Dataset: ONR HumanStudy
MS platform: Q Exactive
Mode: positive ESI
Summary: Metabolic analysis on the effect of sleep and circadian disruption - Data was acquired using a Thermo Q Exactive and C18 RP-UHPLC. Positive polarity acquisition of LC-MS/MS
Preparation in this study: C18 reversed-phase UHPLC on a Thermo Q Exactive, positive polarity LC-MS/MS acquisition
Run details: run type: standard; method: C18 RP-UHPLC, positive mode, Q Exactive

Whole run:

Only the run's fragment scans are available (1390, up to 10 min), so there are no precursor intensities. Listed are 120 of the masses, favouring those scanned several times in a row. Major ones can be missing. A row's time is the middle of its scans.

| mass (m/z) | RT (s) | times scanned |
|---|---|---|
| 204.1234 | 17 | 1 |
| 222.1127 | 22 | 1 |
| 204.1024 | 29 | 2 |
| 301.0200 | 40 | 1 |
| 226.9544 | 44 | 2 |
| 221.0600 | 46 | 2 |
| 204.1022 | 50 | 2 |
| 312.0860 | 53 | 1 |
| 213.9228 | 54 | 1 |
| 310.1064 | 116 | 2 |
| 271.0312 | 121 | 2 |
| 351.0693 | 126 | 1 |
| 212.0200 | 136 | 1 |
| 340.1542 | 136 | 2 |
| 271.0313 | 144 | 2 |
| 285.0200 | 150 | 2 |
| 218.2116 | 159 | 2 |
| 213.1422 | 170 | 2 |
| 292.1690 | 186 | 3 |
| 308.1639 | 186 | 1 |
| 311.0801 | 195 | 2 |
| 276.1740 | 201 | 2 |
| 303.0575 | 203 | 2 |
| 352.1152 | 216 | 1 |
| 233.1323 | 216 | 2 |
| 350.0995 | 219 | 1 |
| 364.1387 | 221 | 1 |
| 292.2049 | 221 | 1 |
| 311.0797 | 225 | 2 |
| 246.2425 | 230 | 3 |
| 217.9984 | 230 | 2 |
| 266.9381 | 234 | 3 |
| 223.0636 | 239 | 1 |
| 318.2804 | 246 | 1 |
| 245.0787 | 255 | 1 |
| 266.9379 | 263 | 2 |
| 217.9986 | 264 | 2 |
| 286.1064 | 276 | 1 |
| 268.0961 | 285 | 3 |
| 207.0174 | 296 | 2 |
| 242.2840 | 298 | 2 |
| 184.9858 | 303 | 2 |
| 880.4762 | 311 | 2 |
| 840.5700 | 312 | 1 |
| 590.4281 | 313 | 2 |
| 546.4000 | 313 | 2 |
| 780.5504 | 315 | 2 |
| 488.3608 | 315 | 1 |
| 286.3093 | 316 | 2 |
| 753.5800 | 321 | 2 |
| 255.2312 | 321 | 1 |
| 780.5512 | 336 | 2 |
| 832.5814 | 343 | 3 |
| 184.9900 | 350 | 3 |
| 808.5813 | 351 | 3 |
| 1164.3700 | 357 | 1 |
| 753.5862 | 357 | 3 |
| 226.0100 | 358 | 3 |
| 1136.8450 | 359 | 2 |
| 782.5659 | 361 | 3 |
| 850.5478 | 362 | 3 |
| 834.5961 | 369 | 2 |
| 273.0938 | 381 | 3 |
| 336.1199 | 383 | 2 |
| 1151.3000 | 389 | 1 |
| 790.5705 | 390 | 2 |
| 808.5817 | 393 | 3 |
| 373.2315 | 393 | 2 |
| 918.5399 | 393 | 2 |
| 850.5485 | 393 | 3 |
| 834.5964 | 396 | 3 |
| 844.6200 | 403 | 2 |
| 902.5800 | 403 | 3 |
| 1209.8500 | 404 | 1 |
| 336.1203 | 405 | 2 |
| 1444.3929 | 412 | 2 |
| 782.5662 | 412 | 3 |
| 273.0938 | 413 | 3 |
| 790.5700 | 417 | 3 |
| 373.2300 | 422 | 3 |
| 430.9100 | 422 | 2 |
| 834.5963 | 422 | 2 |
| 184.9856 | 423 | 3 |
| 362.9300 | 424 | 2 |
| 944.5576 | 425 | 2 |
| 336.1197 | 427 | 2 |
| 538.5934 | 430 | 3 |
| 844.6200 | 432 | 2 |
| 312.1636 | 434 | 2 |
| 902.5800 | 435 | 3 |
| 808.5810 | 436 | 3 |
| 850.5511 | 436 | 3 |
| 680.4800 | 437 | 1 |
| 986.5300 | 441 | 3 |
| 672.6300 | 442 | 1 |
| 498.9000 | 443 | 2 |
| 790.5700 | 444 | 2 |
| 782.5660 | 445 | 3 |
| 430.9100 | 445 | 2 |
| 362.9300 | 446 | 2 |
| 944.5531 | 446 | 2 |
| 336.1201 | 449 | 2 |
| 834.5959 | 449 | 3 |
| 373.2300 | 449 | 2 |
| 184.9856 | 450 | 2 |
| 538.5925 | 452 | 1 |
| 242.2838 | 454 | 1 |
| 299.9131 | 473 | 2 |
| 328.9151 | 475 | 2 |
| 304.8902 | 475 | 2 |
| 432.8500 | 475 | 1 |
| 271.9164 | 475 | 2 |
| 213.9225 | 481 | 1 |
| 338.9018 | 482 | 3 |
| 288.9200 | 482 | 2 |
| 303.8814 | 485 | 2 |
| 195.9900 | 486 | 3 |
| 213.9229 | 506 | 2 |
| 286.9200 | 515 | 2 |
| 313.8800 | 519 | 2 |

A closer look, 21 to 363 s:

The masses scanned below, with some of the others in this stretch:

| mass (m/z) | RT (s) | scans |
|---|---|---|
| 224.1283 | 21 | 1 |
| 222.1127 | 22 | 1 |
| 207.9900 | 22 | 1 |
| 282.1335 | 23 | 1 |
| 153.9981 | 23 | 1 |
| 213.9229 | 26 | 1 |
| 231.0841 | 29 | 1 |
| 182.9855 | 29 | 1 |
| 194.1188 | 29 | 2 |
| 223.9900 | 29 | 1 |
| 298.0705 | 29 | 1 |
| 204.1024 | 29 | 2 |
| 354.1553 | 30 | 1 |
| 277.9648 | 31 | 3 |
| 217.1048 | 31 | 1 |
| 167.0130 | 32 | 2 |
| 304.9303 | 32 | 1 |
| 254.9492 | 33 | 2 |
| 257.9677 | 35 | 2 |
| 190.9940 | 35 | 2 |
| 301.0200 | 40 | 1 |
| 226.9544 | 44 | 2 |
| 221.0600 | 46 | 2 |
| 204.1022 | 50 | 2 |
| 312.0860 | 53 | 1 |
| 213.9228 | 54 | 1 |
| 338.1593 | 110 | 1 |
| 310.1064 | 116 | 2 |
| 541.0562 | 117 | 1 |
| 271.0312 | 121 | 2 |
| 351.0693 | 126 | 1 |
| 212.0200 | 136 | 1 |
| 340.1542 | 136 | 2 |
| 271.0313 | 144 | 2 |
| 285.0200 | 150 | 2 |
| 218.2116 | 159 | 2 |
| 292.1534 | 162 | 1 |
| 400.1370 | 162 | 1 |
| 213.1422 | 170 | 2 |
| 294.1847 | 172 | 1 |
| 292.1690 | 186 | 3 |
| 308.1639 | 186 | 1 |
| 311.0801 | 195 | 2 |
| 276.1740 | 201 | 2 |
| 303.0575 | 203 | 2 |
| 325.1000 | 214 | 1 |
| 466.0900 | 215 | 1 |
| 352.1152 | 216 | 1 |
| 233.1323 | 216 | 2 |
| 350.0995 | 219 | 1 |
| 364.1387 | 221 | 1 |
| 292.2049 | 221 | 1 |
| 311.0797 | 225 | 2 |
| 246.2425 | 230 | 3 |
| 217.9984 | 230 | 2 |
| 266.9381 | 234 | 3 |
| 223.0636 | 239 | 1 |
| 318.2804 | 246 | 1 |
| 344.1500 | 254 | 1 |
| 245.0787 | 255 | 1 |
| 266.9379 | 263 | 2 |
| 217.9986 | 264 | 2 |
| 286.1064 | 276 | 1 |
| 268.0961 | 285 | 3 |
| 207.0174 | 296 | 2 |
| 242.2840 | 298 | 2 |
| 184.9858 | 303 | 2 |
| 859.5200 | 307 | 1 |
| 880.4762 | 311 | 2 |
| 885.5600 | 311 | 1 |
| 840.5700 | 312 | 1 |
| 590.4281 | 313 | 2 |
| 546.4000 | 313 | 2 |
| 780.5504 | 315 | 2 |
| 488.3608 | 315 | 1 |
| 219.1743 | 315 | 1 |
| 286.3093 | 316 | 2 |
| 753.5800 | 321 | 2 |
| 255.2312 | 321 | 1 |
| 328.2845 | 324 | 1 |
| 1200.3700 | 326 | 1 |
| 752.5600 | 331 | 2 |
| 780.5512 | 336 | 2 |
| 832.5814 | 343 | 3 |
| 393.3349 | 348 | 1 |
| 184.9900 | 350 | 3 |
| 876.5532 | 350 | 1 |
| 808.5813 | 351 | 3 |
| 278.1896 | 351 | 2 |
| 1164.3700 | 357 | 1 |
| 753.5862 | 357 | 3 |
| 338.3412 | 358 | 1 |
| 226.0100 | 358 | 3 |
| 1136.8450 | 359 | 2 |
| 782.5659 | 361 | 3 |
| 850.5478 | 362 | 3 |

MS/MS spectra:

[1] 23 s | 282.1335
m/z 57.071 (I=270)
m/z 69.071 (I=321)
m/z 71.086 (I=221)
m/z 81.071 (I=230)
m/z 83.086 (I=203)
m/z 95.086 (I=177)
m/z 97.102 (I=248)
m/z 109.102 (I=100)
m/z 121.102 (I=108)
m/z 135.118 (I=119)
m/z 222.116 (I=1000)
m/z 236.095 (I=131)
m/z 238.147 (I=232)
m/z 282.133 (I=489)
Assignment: Tentative composition C14H20NO5+. The call may need more than this one scan.
Peaks:
m/z 282.133 C14H20NO5+ precursor
m/z 121.102 C9H13+ (loss of C5H7NO5)
m/z 109.102 C8H13+ (loss of C6H7NO5)
m/z 97.102 C7H13+ (loss of C7H7NO5)
m/z 95.086 C7H11+ (loss of C7H9NO5)
m/z 83.086 C6H11+ (loss of C8H9NO5)
m/z 81.071 C6H9+
m/z 71.086 C5H11+
m/z 69.071 C5H9+
m/z 57.071 C4H9+

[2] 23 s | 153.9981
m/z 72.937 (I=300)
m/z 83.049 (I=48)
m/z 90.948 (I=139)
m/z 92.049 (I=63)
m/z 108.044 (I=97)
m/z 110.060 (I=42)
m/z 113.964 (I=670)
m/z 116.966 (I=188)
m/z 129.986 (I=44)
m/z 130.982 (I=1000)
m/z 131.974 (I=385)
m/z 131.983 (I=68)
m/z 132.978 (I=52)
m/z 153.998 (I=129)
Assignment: Reads as inorganic or metal-containing ion.

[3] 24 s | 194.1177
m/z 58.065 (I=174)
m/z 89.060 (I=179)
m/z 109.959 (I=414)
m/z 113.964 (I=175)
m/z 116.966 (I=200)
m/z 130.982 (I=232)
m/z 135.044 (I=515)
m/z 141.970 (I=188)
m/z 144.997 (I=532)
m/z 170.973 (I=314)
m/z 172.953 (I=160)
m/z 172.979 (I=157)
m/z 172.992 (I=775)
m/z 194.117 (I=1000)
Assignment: Tentative composition C11H16NO2+. Some main peaks are unassigned, so the spectrum may be mixed.

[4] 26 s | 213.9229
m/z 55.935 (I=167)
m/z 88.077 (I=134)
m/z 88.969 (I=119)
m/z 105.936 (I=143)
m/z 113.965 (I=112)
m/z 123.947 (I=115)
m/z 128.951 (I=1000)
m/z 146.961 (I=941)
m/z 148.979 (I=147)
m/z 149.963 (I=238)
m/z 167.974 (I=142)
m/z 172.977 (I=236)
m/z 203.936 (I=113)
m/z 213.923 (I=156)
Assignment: Reads as inorganic or metal-containing ion.

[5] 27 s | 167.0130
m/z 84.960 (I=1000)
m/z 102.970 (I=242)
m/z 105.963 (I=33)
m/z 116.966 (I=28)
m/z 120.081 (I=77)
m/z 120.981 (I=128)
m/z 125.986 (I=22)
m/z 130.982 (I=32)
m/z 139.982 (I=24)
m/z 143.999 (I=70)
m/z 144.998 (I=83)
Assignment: Reads as inorganic or metal-containing ion.

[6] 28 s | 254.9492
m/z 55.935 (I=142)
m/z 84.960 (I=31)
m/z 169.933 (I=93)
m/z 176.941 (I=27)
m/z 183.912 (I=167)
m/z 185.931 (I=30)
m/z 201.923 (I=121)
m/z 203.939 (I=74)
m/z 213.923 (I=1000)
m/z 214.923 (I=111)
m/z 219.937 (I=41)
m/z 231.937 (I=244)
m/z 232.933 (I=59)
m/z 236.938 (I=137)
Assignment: Reads as inorganic or metal-containing ion.

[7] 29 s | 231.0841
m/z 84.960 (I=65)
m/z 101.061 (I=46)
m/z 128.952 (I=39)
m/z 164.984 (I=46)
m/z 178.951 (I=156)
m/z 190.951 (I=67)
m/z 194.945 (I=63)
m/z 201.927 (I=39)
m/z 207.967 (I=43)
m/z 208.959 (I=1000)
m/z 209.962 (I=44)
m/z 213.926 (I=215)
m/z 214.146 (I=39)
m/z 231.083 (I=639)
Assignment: Reads as inorganic or metal-containing ion.

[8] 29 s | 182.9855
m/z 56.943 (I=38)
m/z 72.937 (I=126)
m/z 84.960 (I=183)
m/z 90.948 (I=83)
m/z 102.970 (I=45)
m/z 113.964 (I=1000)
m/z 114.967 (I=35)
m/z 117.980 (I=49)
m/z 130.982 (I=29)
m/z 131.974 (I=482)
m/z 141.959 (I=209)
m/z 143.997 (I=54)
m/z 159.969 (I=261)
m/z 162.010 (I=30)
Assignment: Reads as inorganic or metal-containing ion.

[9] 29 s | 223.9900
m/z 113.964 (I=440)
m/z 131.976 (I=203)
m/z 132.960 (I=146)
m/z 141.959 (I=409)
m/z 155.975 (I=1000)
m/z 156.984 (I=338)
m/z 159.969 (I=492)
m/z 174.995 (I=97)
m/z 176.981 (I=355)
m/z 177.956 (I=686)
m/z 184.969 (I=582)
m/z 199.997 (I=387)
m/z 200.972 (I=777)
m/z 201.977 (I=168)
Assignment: Reads as inorganic or metal-containing ion.

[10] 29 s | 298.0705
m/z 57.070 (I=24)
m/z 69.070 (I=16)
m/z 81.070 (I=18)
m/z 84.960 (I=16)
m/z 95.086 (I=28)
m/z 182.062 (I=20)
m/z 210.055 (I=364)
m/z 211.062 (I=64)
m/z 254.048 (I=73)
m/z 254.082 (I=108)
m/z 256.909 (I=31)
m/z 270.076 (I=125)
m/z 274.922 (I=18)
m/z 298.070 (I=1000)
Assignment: Tentative composition C16H12NO5+.
Peaks:
m/z 298.070 C16H12NO5+ precursor
m/z 270.076 C15H12NO4+ (loss of CO)
m/z 254.082 C15H12NO3+ (loss of CO2)
m/z 210.055 C13H8NO2+ (loss of C3H4O3)

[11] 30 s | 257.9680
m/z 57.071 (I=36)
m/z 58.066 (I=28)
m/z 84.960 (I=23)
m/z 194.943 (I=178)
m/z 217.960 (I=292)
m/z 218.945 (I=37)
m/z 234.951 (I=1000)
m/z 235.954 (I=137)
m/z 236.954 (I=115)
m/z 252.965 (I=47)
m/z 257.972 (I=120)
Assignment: Reads as inorganic or metal-containing ion.

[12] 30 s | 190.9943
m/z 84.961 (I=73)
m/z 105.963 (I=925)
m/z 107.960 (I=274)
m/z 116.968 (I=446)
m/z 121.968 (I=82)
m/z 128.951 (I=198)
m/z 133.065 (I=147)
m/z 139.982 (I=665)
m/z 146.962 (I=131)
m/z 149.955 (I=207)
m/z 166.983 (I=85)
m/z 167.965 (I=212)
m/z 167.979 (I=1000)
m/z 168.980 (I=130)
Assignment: Reads as inorganic or metal-containing ion.

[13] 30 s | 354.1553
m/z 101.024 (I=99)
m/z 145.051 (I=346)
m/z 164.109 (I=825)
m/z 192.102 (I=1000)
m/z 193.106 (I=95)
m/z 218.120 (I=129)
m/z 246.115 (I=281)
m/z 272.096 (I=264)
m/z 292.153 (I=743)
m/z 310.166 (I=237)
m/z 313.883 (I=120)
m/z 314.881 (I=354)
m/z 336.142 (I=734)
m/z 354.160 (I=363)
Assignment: Losses from the precursor: CO2 to 310.166, C6H10O5 to 192.102. No formula scored well. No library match.

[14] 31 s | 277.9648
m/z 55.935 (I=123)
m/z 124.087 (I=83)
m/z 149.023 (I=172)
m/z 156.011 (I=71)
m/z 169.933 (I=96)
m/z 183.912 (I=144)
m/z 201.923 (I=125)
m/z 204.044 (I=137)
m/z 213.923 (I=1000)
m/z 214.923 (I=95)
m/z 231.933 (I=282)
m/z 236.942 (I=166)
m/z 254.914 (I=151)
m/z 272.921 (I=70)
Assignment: Reads as inorganic or metal-containing ion.

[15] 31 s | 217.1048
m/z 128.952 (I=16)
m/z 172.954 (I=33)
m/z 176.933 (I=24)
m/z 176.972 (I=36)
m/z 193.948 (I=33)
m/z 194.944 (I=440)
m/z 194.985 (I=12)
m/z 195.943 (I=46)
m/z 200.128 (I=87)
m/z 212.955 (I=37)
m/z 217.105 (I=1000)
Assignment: Reads as inorganic or metal-containing ion. A better scan would help confirm this.

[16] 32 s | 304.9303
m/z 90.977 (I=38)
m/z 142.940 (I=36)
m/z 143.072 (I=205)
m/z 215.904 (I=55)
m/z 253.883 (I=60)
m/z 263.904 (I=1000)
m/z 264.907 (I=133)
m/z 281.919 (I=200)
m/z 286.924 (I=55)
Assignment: Reads as inorganic or metal-containing ion.

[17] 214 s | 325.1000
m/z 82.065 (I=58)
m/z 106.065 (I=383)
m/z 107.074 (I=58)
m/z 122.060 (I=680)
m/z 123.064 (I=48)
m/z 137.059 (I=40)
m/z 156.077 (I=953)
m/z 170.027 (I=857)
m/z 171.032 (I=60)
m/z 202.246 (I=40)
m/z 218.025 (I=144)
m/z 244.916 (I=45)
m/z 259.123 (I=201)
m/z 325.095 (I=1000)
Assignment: No formula scored well. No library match.

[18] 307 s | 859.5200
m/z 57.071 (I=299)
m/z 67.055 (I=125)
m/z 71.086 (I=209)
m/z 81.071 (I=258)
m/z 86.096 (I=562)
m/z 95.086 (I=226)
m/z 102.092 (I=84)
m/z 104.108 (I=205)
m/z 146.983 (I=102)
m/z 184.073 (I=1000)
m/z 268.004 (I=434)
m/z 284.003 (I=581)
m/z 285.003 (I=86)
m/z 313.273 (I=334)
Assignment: No formula scored well. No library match.

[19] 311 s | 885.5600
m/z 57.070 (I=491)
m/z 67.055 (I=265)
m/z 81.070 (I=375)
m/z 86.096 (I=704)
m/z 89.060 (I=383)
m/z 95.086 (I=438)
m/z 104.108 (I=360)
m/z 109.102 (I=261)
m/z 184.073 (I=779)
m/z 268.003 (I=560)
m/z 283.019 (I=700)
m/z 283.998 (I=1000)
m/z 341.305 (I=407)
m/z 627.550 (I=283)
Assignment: No formula scored well. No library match.

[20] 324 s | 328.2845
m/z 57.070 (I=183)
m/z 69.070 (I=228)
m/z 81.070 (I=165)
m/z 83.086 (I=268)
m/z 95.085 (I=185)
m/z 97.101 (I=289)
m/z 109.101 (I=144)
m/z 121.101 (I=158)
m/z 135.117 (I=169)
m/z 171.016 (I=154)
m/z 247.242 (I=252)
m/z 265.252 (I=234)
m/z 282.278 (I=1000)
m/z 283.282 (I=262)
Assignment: Ion C19H38NO3+, likely [M+H]+ of C19H37NO3; structure open.
Peaks:
m/z 282.278 C18H36NO+ (loss of CH2O2)
m/z 265.252 C18H33O+ (loss of CH5NO2)
m/z 247.242 C18H31+
m/z 135.117 C10H15+
m/z 121.101 C9H13+
m/z 109.101 C8H13+
m/z 97.101 C7H13+
m/z 95.085 C7H11+
m/z 83.086 C6H11+
m/z 81.070 C6H9+
m/z 69.070 C5H9+
m/z 57.070 C4H9+

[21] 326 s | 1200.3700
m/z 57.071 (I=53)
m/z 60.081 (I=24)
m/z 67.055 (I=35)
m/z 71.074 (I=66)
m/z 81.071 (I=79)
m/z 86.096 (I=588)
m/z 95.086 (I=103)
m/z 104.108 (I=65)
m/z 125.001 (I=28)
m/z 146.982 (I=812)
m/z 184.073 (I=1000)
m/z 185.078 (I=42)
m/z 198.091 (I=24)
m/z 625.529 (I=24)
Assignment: No formula scored well. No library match.

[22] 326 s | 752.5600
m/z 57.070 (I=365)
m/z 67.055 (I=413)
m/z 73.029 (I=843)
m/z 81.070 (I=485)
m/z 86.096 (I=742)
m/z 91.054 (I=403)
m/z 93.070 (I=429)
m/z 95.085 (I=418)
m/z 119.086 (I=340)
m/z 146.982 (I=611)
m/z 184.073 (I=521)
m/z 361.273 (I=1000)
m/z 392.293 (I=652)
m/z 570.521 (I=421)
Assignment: Tentative composition C43H79NO7P+. Likely class: Glycerophospholipids.
Peaks:
m/z 361.273 C23H37O3+
m/z 184.073 C5H15NO4P+
m/z 119.086 C9H11+
m/z 95.085 C7H11+
m/z 93.070 C7H9+
m/z 91.054 C7H7+
m/z 86.096 C5H12N+
m/z 81.070 C6H9+
m/z 73.029 C3H5O2+
m/z 67.055 C5H7+
m/z 57.070 C4H9+

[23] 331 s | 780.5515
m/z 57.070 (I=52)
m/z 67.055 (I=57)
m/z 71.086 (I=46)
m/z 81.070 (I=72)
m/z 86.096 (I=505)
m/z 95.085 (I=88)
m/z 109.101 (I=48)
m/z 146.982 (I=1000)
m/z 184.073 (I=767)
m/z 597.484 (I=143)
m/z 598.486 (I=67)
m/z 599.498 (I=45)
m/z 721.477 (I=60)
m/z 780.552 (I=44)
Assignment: Tentative composition C44H79NO8P+. Likely class: Glycerophospholipids.
Peaks:
m/z 780.552 C44H79NO8P+ precursor
m/z 721.477 C41H70O8P+ (loss of C3H9N)
m/z 597.484 C32H70O7P+ (loss of C12H9NO)
m/z 184.073 C5H15NO4P+
m/z 109.101 C8H13+
m/z 95.085 C7H11+
m/z 86.096 C5H12N+
m/z 81.070 C6H9+
m/z 71.086 C5H11+
m/z 67.055 C5H7+
m/z 57.070 C4H9+

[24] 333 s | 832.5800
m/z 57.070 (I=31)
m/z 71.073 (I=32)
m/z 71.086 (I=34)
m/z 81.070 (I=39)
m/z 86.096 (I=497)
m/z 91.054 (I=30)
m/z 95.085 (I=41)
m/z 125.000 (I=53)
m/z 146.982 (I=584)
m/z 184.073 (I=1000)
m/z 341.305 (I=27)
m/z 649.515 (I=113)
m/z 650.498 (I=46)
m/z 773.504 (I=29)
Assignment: Tentative composition C46H84NNaO8P+. Likely class: Glycerophospholipids.
Peaks:
m/z 146.982 C2H5NaO4P+
m/z 95.085 C7H11+
m/z 86.096 C5H12N+

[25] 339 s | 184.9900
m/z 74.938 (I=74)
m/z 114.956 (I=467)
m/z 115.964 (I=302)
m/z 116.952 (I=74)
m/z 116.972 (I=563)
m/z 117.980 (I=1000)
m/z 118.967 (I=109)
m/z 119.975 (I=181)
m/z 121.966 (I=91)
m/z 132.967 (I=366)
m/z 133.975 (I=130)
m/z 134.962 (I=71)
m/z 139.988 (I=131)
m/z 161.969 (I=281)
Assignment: Reads as inorganic or metal-containing ion.

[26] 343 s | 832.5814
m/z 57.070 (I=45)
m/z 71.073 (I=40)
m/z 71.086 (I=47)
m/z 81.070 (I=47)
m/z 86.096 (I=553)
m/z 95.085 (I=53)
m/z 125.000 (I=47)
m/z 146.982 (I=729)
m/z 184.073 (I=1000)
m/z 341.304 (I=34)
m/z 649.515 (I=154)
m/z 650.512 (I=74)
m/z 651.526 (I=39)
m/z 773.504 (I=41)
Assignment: Tentative composition C46H84NNaO8P+. Likely class: Glycerophospholipids.
Peaks:
m/z 146.982 C2H5NaO4P+
m/z 95.085 C7H11+
m/z 86.096 C5H12N+
m/z 81.070 C6H9+
m/z 71.086 C5H11+
m/z 57.070 C4H9+

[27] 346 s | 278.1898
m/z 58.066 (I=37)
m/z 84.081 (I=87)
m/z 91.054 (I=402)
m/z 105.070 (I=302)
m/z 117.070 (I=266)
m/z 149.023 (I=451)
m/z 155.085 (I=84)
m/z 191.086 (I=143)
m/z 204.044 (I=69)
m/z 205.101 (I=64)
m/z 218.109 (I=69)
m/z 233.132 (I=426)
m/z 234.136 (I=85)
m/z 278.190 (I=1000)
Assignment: Composition C20H24N+; not identified further. Likely class: Dibenzocycloheptenes.
Peaks:
m/z 278.190 C20H24N+ precursor
m/z 233.132 C18H17+ (loss of C2H7N)
m/z 218.109 C17H14+•
m/z 205.101 C16H13+ (loss of C4H11N)
m/z 191.086 C15H11+ (loss of C5H13N)
m/z 155.085 C12H11+ (loss of C8H13N)
m/z 117.070 C9H9+ (loss of C11H15N)
m/z 105.070 C8H9+ (loss of C12H15N)
m/z 91.054 C7H7+ (loss of C13H17N)
m/z 84.081 C5H10N+ (loss of C15H14)
m/z 58.066 C3H8N+

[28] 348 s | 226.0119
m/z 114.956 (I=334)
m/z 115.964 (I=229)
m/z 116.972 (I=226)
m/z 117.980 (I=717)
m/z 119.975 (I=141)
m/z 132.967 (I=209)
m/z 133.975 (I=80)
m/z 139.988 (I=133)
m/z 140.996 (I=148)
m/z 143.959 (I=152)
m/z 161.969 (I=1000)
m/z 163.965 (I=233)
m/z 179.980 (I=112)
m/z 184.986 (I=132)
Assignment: Reads as inorganic or metal-containing ion.

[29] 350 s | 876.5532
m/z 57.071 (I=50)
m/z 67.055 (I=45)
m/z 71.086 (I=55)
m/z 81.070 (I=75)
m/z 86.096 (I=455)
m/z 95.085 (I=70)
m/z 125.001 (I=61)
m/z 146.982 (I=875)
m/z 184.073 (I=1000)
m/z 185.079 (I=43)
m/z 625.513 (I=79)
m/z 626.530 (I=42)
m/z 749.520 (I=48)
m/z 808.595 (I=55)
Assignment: No formula scored well. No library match.

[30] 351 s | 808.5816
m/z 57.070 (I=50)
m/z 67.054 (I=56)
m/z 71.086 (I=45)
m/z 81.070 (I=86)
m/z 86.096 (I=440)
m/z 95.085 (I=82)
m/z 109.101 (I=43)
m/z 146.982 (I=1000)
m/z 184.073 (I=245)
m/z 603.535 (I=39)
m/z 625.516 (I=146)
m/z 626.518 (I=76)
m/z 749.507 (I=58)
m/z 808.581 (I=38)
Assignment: Tentative composition C44H84NNaO8P+. Likely class: Glycerophospholipids.
Peaks:
m/z 808.581 C44H84NNaO8P+ precursor
m/z 749.507 C41H75NaO8P+ (loss of C3H9N)
m/z 146.982 C2H5NaO4P+
m/z 109.101 C8H13+
m/z 95.085 C7H11+
m/z 86.096 C5H12N+
m/z 81.070 C6H9+
m/z 71.086 C5H11+
m/z 67.054 C5H7+
m/z 57.070 C4H9+

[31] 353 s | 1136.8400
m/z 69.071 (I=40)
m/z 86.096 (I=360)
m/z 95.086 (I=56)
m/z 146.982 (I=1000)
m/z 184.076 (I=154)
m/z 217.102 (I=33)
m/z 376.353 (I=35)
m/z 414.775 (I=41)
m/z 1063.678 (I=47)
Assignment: No formula scored well. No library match.

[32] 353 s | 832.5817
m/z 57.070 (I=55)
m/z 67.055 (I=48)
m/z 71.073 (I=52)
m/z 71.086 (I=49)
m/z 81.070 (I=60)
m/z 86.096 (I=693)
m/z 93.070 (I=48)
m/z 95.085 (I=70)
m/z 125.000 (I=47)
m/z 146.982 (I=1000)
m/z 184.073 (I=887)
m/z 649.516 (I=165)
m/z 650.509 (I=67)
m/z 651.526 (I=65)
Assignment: Ion C46H84NNaO8P+, likely [M+Na]+ of C46H84NO8P; structure open. Likely class: Glycerophospholipids.
Peaks:
m/z 146.982 C2H5NaO4P+
m/z 95.085 C7H11+
m/z 93.070 C7H9+
m/z 86.096 C5H12N+
m/z 81.070 C6H9+
m/z 71.086 C5H11+
m/z 67.055 C5H7+
m/z 57.070 C4H9+

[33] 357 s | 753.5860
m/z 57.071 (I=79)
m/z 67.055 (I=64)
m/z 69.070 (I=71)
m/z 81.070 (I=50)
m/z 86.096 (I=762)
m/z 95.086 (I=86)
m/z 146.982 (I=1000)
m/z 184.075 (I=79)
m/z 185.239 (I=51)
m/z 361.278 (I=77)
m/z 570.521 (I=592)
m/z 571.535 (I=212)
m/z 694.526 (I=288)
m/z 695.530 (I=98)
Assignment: Likely the lipid SM 36:1;O2 (C41H83N2O6P, [M+Na]+). A better scan would help confirm this.
Peaks:
m/z 570.521 C36H69NNaO2+ (loss of C5H14NO4P)
m/z 184.075 C12H10NO+
m/z 146.982 C2H5NaO4P+
m/z 95.086 C7H11+
m/z 86.096 C5H12N+
m/z 81.070 C6H9+
m/z 69.070 C5H9+
m/z 67.055 C5H7+
m/z 57.071 C4H9+

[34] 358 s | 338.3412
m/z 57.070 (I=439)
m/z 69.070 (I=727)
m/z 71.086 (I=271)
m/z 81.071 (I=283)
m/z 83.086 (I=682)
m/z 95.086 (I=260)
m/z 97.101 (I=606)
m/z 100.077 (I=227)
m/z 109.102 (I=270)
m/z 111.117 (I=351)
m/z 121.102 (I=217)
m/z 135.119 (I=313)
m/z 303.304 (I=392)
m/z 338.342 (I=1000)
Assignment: A weak lead: FA 22:1 amide, C22H43NO, [M+H]+.
Peaks:
m/z 338.342 C22H44NO+ precursor
m/z 303.304 C22H39+ (loss of H2O + NH3)
m/z 111.117 C8H15+
m/z 100.077 C5H10NO+
m/z 97.101 C7H13+
m/z 95.086 C7H11+
m/z 83.086 C6H11+
m/z 81.071 C6H9+
m/z 71.086 C5H11+
m/z 69.070 C5H9+
m/z 57.070 C4H9+

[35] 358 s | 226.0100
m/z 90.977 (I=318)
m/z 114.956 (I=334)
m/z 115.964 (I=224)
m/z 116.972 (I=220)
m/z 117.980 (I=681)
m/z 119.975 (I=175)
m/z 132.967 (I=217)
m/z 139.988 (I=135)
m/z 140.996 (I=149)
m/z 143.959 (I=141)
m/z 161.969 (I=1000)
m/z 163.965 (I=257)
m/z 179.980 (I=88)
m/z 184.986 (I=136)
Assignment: Reads as inorganic or metal-containing ion.

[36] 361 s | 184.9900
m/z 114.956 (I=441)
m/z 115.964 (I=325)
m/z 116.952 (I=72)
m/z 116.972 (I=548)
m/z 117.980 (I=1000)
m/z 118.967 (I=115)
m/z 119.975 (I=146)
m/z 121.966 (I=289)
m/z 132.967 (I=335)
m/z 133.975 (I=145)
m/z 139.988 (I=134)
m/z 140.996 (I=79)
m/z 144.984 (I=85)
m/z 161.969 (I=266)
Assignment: Reads as inorganic or metal-containing ion.

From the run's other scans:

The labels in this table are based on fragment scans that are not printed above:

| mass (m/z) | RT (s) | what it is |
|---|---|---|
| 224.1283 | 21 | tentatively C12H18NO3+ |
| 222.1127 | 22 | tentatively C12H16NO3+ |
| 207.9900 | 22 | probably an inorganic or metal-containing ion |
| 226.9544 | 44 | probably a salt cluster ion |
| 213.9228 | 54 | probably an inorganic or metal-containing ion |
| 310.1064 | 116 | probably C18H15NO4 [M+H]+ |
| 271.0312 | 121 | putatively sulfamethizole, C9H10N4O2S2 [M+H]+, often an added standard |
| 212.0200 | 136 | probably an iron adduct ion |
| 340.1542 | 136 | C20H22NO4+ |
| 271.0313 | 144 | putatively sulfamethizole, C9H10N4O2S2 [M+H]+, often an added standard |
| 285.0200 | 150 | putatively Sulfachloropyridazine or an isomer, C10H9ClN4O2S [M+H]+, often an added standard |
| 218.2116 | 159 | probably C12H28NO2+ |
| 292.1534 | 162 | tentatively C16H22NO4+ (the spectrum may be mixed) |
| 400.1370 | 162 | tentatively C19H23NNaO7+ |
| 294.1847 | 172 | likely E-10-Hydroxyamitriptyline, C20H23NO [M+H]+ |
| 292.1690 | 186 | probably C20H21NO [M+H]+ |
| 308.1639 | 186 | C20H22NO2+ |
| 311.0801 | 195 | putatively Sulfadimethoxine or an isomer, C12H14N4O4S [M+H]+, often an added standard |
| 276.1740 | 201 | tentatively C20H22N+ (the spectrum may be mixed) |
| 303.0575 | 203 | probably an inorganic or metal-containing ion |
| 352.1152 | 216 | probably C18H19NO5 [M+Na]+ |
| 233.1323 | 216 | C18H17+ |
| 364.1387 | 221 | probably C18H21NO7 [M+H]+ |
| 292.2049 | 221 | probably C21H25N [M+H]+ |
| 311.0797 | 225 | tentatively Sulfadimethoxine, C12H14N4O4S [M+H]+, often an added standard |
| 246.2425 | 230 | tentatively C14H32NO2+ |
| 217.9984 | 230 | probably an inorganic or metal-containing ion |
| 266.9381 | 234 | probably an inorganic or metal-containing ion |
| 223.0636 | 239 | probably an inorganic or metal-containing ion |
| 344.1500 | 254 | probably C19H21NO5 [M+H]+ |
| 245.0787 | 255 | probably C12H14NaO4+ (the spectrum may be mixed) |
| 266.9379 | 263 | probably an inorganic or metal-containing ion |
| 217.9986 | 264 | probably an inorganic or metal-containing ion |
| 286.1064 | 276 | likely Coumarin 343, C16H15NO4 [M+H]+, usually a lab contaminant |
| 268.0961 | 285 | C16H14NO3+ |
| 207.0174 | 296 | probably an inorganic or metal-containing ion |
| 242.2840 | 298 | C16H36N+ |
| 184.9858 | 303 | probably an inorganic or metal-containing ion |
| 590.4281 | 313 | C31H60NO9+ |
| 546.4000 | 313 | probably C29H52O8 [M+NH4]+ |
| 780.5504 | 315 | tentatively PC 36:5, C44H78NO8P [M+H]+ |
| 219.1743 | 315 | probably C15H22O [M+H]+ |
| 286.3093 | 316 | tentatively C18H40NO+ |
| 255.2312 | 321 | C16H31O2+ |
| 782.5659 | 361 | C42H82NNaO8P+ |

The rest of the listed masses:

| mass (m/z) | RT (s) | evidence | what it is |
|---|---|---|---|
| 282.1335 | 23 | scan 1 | tentatively C14H20NO5+ |
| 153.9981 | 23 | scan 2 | probably an inorganic or metal-containing ion |
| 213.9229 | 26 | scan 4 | probably an inorganic or metal-containing ion |
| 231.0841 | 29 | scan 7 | probably an inorganic or metal-containing ion |
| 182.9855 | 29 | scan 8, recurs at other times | probably an inorganic or metal-containing ion (perhaps background, or a peak's tail) |
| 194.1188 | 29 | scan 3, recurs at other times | tentatively C11H16NO2+ (the spectrum may be mixed) (perhaps background, or a peak's tail) |
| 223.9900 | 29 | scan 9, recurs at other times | probably an inorganic or metal-containing ion (perhaps background, or a peak's tail) |
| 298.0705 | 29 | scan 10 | tentatively C16H12NO5+ |
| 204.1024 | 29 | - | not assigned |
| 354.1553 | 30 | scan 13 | not assigned |
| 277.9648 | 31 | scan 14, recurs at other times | probably an inorganic or metal-containing ion (perhaps background, or a peak's tail) |
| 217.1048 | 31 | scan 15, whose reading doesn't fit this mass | not assigned |
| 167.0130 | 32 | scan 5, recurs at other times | probably an inorganic or metal-containing ion (perhaps background, or a peak's tail) |
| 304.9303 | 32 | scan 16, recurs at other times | probably an inorganic or metal-containing ion (perhaps background, or a peak's tail) |
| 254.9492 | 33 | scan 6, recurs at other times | probably an inorganic or metal-containing ion (perhaps background, or a peak's tail) |
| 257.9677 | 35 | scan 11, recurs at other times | probably an inorganic or metal-containing ion (perhaps background, or a peak's tail) |
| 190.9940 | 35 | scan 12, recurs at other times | probably an inorganic or metal-containing ion (perhaps background, or a peak's tail) |
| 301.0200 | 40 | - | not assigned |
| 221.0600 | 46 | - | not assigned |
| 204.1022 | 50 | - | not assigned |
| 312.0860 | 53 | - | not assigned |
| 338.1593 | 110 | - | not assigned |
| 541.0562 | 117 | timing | probably [2M+H]+ of the molecule that gives 271.0312 (putatively sulfamethizole), often an added standard |
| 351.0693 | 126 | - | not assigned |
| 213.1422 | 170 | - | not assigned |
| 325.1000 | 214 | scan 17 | not assigned |
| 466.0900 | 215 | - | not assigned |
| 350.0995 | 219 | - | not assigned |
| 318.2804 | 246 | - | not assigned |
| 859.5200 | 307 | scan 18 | not assigned |
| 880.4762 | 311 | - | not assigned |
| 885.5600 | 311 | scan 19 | not assigned |
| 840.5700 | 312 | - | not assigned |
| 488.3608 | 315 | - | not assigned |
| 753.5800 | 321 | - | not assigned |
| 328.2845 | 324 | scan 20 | probably C19H37NO3 [M+H]+ |
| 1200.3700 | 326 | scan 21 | not assigned |
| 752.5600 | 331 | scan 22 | tentatively C43H79NO7P+ |
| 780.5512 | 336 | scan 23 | tentatively C44H79NO8P+ |
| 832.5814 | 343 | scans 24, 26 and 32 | probably C46H84NO8P [M+Na]+ |
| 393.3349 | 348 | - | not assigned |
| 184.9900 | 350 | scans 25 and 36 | probably an inorganic or metal-containing ion |
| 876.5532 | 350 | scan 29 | not assigned |
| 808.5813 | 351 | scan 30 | tentatively C44H84NNaO8P+ |
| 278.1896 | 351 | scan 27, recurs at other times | C20H24N+ (perhaps background, or a peak's tail) |
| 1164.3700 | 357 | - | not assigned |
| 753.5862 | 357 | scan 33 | likely SM 36:1;O2, C41H83N2O6P [M+Na]+ |
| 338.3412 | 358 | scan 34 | tentatively FA 22:1 amide, C22H43NO [M+H]+, usually a lab contaminant |
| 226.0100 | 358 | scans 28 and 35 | probably an inorganic or metal-containing ion |
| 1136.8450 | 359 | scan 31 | not assigned |
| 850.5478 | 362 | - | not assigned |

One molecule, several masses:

- At 121 s, 2 masses probably come from one molecule, putatively sulfamethizole (C9H10N4O2S2), often an added standard: 271.0312 [M+H]+ and 541.0562 [2M+H]+.